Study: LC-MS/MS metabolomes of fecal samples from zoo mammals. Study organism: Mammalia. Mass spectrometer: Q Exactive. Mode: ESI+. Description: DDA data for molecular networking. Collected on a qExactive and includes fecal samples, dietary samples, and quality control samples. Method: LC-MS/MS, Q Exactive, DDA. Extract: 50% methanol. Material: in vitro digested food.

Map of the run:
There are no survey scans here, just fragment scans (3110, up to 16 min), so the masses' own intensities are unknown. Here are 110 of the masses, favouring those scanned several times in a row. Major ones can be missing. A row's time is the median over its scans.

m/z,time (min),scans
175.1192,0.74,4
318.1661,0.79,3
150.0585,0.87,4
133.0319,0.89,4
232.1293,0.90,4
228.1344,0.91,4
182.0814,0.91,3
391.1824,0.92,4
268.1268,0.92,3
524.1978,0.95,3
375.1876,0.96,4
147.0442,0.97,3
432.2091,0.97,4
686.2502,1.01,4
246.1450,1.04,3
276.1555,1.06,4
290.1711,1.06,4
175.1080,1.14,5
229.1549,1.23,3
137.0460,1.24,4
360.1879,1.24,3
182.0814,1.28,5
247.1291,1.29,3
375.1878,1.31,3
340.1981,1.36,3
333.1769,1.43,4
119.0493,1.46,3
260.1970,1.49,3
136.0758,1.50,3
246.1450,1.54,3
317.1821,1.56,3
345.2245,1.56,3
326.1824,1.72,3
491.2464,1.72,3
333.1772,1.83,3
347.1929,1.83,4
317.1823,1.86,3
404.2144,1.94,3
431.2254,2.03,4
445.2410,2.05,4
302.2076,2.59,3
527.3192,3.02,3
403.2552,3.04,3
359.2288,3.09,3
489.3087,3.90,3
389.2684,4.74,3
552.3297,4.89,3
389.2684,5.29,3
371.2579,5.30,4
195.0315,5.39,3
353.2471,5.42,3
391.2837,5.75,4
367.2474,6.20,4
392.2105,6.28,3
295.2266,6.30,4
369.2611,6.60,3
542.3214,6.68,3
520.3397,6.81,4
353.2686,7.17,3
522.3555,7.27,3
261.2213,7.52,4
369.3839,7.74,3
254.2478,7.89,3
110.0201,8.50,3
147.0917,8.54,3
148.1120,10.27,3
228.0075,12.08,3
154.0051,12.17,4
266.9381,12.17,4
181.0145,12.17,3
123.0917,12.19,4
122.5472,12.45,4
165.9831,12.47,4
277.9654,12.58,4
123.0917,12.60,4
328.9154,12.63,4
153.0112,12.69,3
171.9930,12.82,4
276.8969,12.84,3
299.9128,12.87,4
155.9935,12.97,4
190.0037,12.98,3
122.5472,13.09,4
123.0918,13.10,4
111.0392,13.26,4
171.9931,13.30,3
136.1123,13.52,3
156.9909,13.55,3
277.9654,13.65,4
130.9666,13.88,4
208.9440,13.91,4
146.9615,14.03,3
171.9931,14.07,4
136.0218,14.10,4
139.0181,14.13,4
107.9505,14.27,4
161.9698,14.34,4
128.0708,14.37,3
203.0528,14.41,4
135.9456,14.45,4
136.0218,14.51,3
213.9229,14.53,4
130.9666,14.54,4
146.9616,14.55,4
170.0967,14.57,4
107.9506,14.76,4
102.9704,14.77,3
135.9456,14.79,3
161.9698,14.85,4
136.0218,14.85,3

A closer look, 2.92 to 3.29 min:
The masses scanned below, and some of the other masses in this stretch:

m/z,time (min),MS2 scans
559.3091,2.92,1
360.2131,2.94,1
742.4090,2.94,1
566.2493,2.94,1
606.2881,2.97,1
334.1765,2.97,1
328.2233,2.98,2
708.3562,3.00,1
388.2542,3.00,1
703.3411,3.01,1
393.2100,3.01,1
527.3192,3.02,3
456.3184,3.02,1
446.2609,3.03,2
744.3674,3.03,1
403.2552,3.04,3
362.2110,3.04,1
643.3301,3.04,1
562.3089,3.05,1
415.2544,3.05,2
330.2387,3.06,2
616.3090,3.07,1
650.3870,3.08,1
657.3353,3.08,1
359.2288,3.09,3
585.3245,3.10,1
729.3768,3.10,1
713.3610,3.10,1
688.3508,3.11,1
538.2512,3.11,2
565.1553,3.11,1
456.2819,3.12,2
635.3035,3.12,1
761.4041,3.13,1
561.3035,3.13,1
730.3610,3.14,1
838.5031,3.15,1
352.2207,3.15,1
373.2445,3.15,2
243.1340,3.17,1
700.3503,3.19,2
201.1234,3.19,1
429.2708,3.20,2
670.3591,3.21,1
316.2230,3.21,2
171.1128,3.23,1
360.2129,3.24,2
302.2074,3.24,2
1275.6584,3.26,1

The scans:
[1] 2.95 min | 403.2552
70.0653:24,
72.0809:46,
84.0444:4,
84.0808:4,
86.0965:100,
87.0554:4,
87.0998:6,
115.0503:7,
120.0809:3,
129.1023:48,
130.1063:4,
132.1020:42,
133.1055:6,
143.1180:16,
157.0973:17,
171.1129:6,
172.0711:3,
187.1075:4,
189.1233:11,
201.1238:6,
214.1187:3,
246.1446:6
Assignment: Likely formula C18H34N4O6 ([M+H]+, ion C18H35N4O6+).
Assigned peaks: 246.1446 C10H20N3O4+ | 201.1238 C9H17N2O3+ | 189.1233 C8H17N2O3+ | 171.1129 C8H15N2O2+ | 157.0973 C7H13N2O2+ | 143.1180 C7H15N2O+ | 132.1020 C6H14NO2+ | 129.1023 C6H13N2O+ | 115.0503 C4H7N2O2+ | 86.0965 C5H12N+ | 72.0809 C4H10N+ | 70.0653 C4H8N+

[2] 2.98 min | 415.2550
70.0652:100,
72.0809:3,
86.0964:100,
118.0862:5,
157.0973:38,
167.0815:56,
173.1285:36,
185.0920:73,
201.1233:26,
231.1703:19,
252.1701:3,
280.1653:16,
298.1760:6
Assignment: Likely formula C19H34N4O6 ([M+H]+, ion C19H35N4O6+). Class: Polypeptides.
Assigned peaks: 298.1760 C14H24N3O4+ | 280.1653 C14H22N3O3+ | 231.1703 C11H23N2O3+ | 201.1233 C9H17N2O3+ | 185.0920 C8H13N2O3+ | 173.1285 C8H17N2O2+ | 167.0815 C8H11N2O2+ | 157.0973 C7H13N2O2+ | 118.0862 C5H12NO2+ | 86.0964 C5H12N+ | 70.0652 C4H8N+
Structure candidates for C19H34N4O6 [M+H]+, most likely first: 17% CCC(C)C(NC(=O)C(CO)NC(=O)C1CCCN1)C(=O)NC(C(=O)O)C(C)C (in silico) | 3% CC(C)CC(NC(=O)C(CO)NC(=O)C1CCCN1)C(=O)NC(C(=O)O)C(C)C (in silico) | 80% not listed

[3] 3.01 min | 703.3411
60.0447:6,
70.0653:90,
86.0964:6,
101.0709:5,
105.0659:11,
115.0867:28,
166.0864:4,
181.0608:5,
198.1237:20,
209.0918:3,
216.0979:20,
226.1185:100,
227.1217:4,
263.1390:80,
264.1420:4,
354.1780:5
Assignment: Tentative composition C32H47N8O10+. This scan alone may not settle the call.
Assigned peaks: 354.1780 C15H24N5O5+ | 263.1390 C14H19N2O3+ | 226.1185 C10H16N3O3+ | 216.0979 C8H14N3O4+ | 198.1237 C9H16N3O2+ | 181.0608 C8H9N2O3+ | 166.0864 C9H12NO2+ | 115.0867 C5H11N2O+ | 105.0659 C3H9N2O2+ | 101.0709 C4H9N2O+ | 86.0964 C5H12N+ | 70.0653 C4H8N+ | 60.0447 C2H6NO+
Structure candidates for C32H46N8O10 [M+H]+, most likely first: 13% NC(=O)CCC(N)C(=O)NC(CCC(N)=O)C(=O)N1CCCC1C(=O)N1CCCC1C(=O)NC(Cc1ccccc1)C(=O)NC(CO)C(=O)O (in silico) | 87% not listed

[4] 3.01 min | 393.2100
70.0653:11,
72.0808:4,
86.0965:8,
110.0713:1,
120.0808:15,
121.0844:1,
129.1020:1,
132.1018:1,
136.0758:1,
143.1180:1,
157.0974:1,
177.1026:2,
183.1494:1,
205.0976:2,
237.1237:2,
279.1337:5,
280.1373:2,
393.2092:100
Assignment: Tentative composition C17H30N4NaO5+. Another ion of the same compound would help confirm this.
Assigned peaks: 393.2092 precursor | 279.1337 C14H19N2O4+ | 237.1237 C12H17N2O3+ | 205.0976 C11H13N2O2+ | 183.1494 C10H19N2O+ | 177.1026 C10H13N2O+ | 157.0974 C7H13N2O2+ | 143.1180 C7H15N2O+ | 136.0758 C8H10NO+ | 132.1018 C6H14NO2+ | 129.1020 C6H13N2O+ | 120.0808 C8H10N+ | 110.0713 C5H8N3+ | 86.0965 C5H12N+ | 72.0808 C4H10N+ | 70.0653 C4H8N+

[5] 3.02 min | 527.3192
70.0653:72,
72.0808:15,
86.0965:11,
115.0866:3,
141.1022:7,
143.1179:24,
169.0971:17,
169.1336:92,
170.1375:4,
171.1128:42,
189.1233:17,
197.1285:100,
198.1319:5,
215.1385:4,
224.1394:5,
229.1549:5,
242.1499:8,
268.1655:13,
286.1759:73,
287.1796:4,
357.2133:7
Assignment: Likely formula C24H42N6O7 ([M+H]+, ion C24H43N6O7+). Class: Polypeptides.
Assigned peaks: 357.2133 C16H29N4O5+ | 286.1759 C13H24N3O4+ | 268.1655 C13H22N3O3+ | 242.1499 C11H20N3O3+ | 229.1549 C11H21N2O3+ | 224.1394 C11H18N3O2+ | 215.1385 C10H19N2O3+ | 197.1285 C10H17N2O2+ | 189.1233 C8H17N2O3+ | 171.1128 C8H15N2O2+ | 169.1336 C9H17N2O+ | 169.0971 C8H13N2O2+ | 143.1179 C7H15N2O+ | 141.1022 C7H13N2O+ | 86.0965 C5H12N+ | 72.0808 C4H10N+ | 70.0653 C4H8N+

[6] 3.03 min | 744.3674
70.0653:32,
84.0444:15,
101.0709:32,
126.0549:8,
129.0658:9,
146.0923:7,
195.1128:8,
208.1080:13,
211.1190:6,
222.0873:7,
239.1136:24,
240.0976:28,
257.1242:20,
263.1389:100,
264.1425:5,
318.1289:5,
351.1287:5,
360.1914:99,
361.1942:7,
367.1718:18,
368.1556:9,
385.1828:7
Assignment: [M+H]+ of C34H49N9O10; probably NC(=O)CCC(N)C(=O)NC(CCC(N)=O)C(=O)NC(CCC(N)=O)C(=O)N1CCCC1C(=O)N1CCCC1C(=O)NC(Cc1ccccc1)C(=O)O or a near isomer. Class: Polypeptides.
Assigned peaks: 360.1914 C19H26N3O4+ | 351.1287 C14H23O10+ | 263.1389 C14H19N2O3+ | 257.1242 C10H17N4O4+ | 240.0976 C10H14N3O4+ | 239.1136 C10H15N4O3+ | 222.0873 C10H12N3O3+ | 211.1190 C9H15N4O2+ | 208.1080 C10H14N3O2+ | 195.1128 C10H15N2O2+ | 146.0923 C5H12N3O2+ | 129.0658 C5H9N2O2+ | 126.0549 C6H8NO2+ | 101.0709 C4H9N2O+ | 84.0444 C4H6NO+ | 70.0653 C4H8N+

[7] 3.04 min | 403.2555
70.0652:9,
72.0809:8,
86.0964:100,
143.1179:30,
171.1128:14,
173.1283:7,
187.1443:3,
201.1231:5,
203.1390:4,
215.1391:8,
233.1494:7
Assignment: Likely formula C18H34N4O6 ([M+H]+, ion C18H35N4O6+). Class: Polypeptides.
Assigned peaks: 233.1494 C10H21N2O4+ | 215.1391 C10H19N2O3+ | 201.1231 C9H17N2O3+ | 173.1283 C8H17N2O2+ | 171.1128 C8H15N2O2+ | 143.1179 C7H15N2O+ | 86.0964 C5H12N+ | 72.0809 C4H10N+ | 70.0652 C4H8N+

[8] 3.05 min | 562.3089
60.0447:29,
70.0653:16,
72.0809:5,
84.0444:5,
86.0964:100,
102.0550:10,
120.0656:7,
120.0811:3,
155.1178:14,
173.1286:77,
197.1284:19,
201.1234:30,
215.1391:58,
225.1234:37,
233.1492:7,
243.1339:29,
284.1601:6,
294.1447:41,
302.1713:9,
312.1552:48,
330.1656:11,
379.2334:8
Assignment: Likely formula C27H40N6O7 ([M+H]+, ion C27H41N6O7+). The selected precursor is its M+1 isotope peak.

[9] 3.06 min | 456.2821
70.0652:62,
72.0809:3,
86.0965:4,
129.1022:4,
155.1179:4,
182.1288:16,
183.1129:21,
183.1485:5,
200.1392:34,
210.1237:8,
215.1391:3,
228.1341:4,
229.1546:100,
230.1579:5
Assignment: The ion is C21H38N5O6+.
Assigned peaks: 229.1546 C11H21N2O3+ | 228.1341 C10H18N3O3+ | 210.1237 C10H16N3O2+ | 200.1392 C9H18N3O2+ | 183.1485 C10H19N2O+ | 183.1129 C9H15N2O2+ | 182.1288 C9H16N3O+ | 155.1179 C8H15N2O+ | 86.0965 C5H12N+ | 70.0652 C4H8N+

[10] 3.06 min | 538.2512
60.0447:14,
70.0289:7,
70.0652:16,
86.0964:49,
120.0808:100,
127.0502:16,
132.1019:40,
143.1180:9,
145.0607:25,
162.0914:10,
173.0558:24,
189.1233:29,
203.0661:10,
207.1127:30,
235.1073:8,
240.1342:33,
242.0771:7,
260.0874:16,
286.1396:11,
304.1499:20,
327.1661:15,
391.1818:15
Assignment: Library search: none. Ranked ion formulas (unconfirmed): C24H36N5O9+ 0.12. By mass alone: 173.0558 C6H9N2O4+, 145.0607 C5H9N2O3+, 143.1180 C7H15N2O+, 132.1019 C6H14NO2+, 127.0502 C5H7N2O2+, 120.0808 C8H10N+, 86.0964 C5H12N+, 70.0652 C4H8N+, 70.0289 C3H4NO+, 60.0447 C2H6NO+. Commonly read as 120.0808 (phenylalanine immonium), 86.0964 (leucine or isoleucine immonium), 70.0652 (proline immonium), though other structures fit.

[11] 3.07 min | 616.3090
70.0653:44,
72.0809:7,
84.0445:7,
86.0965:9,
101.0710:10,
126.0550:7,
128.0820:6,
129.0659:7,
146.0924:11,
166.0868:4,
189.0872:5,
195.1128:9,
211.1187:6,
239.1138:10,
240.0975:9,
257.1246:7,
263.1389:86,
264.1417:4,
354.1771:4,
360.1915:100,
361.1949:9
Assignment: [M+H]+ of C29H41N7O8; probably NC(=O)CCC(N)C(=O)NC(CCC(N)=O)C(=O)N1CCCC1C(=O)N1CCCC1C(=O)NC(Cc1ccccc1)C(=O)O or a near isomer. Class: Polypeptides.
Assigned peaks: 360.1915 C19H26N3O4+ | 263.1389 C14H19N2O3+ | 257.1246 C10H17N4O4+ | 240.0975 C10H14N3O4+ | 239.1138 C10H15N4O3+ | 195.1128 C10H15N2O2+ | 189.0872 C7H13N2O4+ | 146.0924 C5H12N3O2+ | 129.0659 C5H9N2O2+ | 128.0820 C5H10N3O+ | 126.0550 C6H8NO2+ | 101.0710 C4H9N2O+ | 86.0965 C5H12N+ | 84.0445 C4H6NO+ | 72.0809 C4H10N+ | 70.0653 C4H8N+

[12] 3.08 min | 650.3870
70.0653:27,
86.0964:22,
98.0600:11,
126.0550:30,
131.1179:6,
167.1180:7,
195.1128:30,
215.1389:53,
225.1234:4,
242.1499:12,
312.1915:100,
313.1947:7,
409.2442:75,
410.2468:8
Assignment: Tentative composition C31H52N7O8+.
Assigned peaks: 409.2442 C20H33N4O5+ | 312.1915 C15H26N3O4+ | 242.1499 C11H20N3O3+ | 225.1234 C11H17N2O3+ | 215.1389 C10H19N2O3+ | 195.1128 C10H15N2O2+ | 167.1180 C9H15N2O+ | 131.1179 C6H15N2O+ | 126.0550 C6H8NO2+ | 98.0600 C5H8NO+ | 86.0964 C5H12N+ | 70.0653 C4H8N+

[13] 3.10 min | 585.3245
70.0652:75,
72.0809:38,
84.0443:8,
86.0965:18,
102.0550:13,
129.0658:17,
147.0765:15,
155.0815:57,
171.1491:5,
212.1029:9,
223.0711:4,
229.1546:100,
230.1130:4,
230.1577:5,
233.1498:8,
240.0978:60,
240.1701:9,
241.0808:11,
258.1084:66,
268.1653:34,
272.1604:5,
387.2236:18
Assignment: Likely formula C26H44N6O9 ([M+H]+, ion C26H45N6O9+).
Assigned peaks: 387.2236 C17H31N4O6+ | 272.1604 C12H22N3O4+ | 268.1653 C13H22N3O3+ | 258.1084 C10H16N3O5+ | 241.0808 C8H11N5O4+• | 240.1701 C12H22N3O2+ | 240.0978 C10H14N3O4+ | 233.1498 C10H21N2O4+ | 229.1546 C11H21N2O3+ | 212.1029 C9H14N3O3+ | 171.1491 C9H19N2O+ | 155.0815 C7H11N2O2+ | 147.0765 C5H11N2O3+ | 129.0658 C5H9N2O2+ | 102.0550 C4H8NO2+ | 86.0965 C5H12N+ | 84.0443 C4H6NO+ | 72.0809 C4H10N+ | 70.0652 C4H8N+

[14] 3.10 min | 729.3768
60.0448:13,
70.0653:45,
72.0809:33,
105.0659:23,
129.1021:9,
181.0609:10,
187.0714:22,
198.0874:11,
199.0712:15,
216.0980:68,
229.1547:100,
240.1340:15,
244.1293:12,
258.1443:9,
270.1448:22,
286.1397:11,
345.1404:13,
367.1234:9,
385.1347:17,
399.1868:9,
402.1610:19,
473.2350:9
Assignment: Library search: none. Ranked ion formulas (unconfirmed): C30H57N4O16+ 0.17. By mass alone: 129.1021 C6H13N2O+, 105.0659 C3H9N2O2+, 72.0809 C4H10N+, 70.0653 C4H8N+, 60.0448 C2H6NO+. Commonly read as 70.0653 (proline immonium), though other structures fit.

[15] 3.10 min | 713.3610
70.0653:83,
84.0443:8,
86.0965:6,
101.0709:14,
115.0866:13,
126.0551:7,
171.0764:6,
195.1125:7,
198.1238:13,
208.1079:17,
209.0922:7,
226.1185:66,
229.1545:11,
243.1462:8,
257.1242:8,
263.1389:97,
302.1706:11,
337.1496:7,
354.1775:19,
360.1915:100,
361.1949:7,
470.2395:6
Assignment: [M+H]+ of C34H48N8O9; a weak lead is NC(=O)CCC(NC(=O)C1CCCN1)C(=O)NC(CCC(N)=O)C(=O)N1CCCC1C(=O)NC(Cc1ccccc1)C(=O)N1CCCC1C(=O)O or something close to it.
Assigned peaks: 360.1915 C19H26N3O4+ | 354.1775 C15H24N5O5+ | 302.1706 C13H24N3O5+ | 263.1389 C14H19N2O3+ | 257.1242 C10H17N4O4+ | 229.1545 C11H21N2O3+ | 226.1185 C10H16N3O3+ | 209.0922 C10H13N2O3+ | 208.1079 C10H14N3O2+ | 198.1238 C9H16N3O2+ | 195.1125 C10H15N2O2+ | 171.0764 C7H11N2O3+ | 126.0551 C6H8NO2+ | 115.0866 C5H11N2O+ | 101.0709 C4H9N2O+ | 86.0965 C5H12N+ | 84.0443 C4H6NO+ | 70.0653 C4H8N+

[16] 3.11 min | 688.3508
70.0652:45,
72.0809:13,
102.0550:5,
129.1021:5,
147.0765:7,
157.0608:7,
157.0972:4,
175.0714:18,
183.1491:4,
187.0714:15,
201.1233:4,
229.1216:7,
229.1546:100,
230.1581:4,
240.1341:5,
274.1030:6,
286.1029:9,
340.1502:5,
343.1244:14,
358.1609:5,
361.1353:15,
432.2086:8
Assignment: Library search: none. No confident formula. By mass alone: 157.0608 C6H9N2O3+, 147.0765 C5H11N2O3+, 102.0550 C4H8NO2+, 72.0809 C4H10N+, 70.0652 C4H8N+. Commonly read as 70.0652 (proline immonium), though other structures fit.

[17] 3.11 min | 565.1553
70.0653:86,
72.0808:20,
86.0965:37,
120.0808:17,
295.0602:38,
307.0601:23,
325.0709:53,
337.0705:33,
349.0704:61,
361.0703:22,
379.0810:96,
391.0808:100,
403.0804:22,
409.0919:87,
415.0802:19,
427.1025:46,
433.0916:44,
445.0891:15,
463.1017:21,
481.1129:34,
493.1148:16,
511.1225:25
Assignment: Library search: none. No confident formula. Losses from the precursor: 3 H2O to 511.1225. By mass alone: 120.0808 C8H10N+, 86.0965 C5H12N+, 72.0808 C4H10N+, 70.0653 C4H8N+. Commonly read as 120.0808 (phenylalanine immonium), 86.0965 (leucine or isoleucine immonium), 70.0653 (proline immonium), though other structures fit.

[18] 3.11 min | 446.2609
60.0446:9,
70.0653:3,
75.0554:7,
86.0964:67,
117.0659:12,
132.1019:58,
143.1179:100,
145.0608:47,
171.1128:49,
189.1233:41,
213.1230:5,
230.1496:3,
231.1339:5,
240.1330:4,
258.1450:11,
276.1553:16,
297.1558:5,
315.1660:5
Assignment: Likely formula C19H35N5O7 ([M+H]+, ion C19H36N5O7+).
Assigned peaks: 315.1660 C13H23N4O5+ | 297.1558 C13H21N4O4+ | 276.1553 C11H22N3O5+ | 258.1450 C11H20N3O4+ | 231.1339 C10H19N2O4+ | 213.1230 C10H17N2O3+ | 189.1233 C8H17N2O3+ | 171.1128 C8H15N2O2+ | 145.0608 C5H9N2O3+ | 143.1179 C7H15N2O+ | 132.1019 C6H14NO2+ | 117.0659 C4H9N2O2+ | 86.0964 C5H12N+ | 75.0554 C2H7N2O+ | 60.0446 C2H6NO+

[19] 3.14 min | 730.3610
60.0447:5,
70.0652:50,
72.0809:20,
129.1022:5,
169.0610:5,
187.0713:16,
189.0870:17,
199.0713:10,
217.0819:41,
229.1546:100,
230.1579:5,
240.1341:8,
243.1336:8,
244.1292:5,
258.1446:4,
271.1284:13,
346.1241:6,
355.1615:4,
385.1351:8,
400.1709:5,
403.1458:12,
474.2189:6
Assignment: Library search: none. No confident formula. By mass alone: 129.1022 C6H13N2O+, 72.0809 C4H10N+, 70.0652 C4H8N+, 60.0447 C2H6NO+. Commonly read as 70.0652 (proline immonium), though other structures fit.

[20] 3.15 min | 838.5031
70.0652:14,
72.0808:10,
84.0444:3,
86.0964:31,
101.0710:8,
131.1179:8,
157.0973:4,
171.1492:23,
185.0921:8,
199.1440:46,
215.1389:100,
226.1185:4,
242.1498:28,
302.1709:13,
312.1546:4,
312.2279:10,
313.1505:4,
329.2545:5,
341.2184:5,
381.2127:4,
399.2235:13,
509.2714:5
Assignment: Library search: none. No confident formula. By mass alone: 171.1492 C9H19N2O+, 131.1179 C6H15N2O+, 101.0710 C4H9N2O+, 86.0964 C5H12N+, 72.0808 C4H10N+, 70.0652 C4H8N+. Commonly read as 86.0964 (leucine or isoleucine immonium), though other structures fit.

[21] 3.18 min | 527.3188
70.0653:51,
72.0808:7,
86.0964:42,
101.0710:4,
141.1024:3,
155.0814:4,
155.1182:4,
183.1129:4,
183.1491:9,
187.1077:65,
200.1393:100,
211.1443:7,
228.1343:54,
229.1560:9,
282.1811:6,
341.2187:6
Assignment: Likely formula C24H42N6O7 ([M+H]+, ion C24H43N6O7+). Class: Polypeptides.
Assigned peaks: 341.2187 C16H29N4O4+ | 282.1811 C14H24N3O3+ | 228.1343 C10H18N3O3+ | 211.1443 C11H19N2O2+ | 200.1393 C9H18N3O2+ | 187.1077 C8H15N2O3+ | 183.1491 C10H19N2O+ | 183.1129 C9H15N2O2+ | 155.0814 C7H11N2O2+ | 86.0964 C5H12N+ | 72.0808 C4H10N+ | 70.0653 C4H8N+

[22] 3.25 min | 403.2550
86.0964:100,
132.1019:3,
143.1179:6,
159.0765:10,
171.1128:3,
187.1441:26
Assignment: Likely formula C18H34N4O6 ([M+H]+, ion C18H35N4O6+).
Assigned peaks: 187.1441 C9H19N2O2+ | 159.0765 C6H11N2O3+ | 143.1179 C7H15N2O+ | 86.0964 C5H12N+

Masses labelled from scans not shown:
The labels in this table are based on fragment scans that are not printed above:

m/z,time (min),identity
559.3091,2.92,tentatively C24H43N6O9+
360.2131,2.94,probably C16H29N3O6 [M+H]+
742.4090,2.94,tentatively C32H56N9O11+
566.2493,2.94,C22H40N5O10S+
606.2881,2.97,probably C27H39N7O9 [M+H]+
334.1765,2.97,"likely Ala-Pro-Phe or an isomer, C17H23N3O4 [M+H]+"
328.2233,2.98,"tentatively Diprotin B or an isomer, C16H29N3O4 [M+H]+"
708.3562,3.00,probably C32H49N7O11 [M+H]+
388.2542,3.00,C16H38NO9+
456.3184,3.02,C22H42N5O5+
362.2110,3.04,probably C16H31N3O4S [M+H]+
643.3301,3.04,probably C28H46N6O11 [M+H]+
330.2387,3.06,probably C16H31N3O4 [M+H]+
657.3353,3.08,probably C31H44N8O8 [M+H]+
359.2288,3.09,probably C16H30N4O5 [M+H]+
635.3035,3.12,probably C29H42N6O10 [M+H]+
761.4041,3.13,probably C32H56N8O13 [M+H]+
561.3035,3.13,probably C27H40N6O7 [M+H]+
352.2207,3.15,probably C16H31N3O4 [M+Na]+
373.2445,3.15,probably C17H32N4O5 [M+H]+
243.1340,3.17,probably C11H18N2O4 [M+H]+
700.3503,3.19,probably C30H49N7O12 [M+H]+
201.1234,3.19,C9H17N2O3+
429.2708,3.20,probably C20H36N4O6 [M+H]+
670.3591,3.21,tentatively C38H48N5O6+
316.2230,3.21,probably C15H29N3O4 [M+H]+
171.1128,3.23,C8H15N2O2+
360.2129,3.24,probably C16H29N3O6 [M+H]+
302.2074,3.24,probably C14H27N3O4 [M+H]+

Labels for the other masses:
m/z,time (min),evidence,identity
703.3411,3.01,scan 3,tentatively C32H47N8O10+
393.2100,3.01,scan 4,tentatively C17H30N4NaO5+
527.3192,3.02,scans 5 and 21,probably C24H42N6O7 [M+H]+
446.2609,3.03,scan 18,probably C19H35N5O7 [M+H]+
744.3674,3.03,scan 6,"likely NC(=O)CCC(N)C(=O)NC(CCC(N)=O)C(=O)NC(CCC(N)=O)C(=O)N1CCCC1C(=O)N1CCCC1C(=O)NC(Cc1ccccc1)C(=O)O or an isomer, C34H49N9O10 [M+H]+"
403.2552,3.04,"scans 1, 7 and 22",probably C18H34N4O6 [M+H]+
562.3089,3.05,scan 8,perhaps an isotope peak of C27H41N6O7+
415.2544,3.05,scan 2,probably C19H34N4O6 [M+H]+
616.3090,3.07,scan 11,"likely NC(=O)CCC(N)C(=O)NC(CCC(N)=O)C(=O)N1CCCC1C(=O)N1CCCC1C(=O)NC(Cc1ccccc1)C(=O)O or an isomer, C29H41N7O8 [M+H]+"
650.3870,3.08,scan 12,tentatively C31H52N7O8+
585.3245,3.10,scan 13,probably C26H44N6O9 [M+H]+
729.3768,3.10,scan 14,not assigned
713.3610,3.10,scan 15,"tentatively NC(=O)CCC(NC(=O)C1CCCN1)C(=O)NC(CCC(N)=O)C(=O)N1CCCC1C(=O)NC(Cc1ccccc1)C(=O)N1CCCC1C(=O)O or an isomer, C34H48N8O9 [M+H]+"
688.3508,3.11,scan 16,not assigned
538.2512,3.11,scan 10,not assigned
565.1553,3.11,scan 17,not assigned
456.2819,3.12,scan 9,C21H38N5O6+
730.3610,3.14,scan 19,not assigned
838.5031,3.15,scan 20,not assigned
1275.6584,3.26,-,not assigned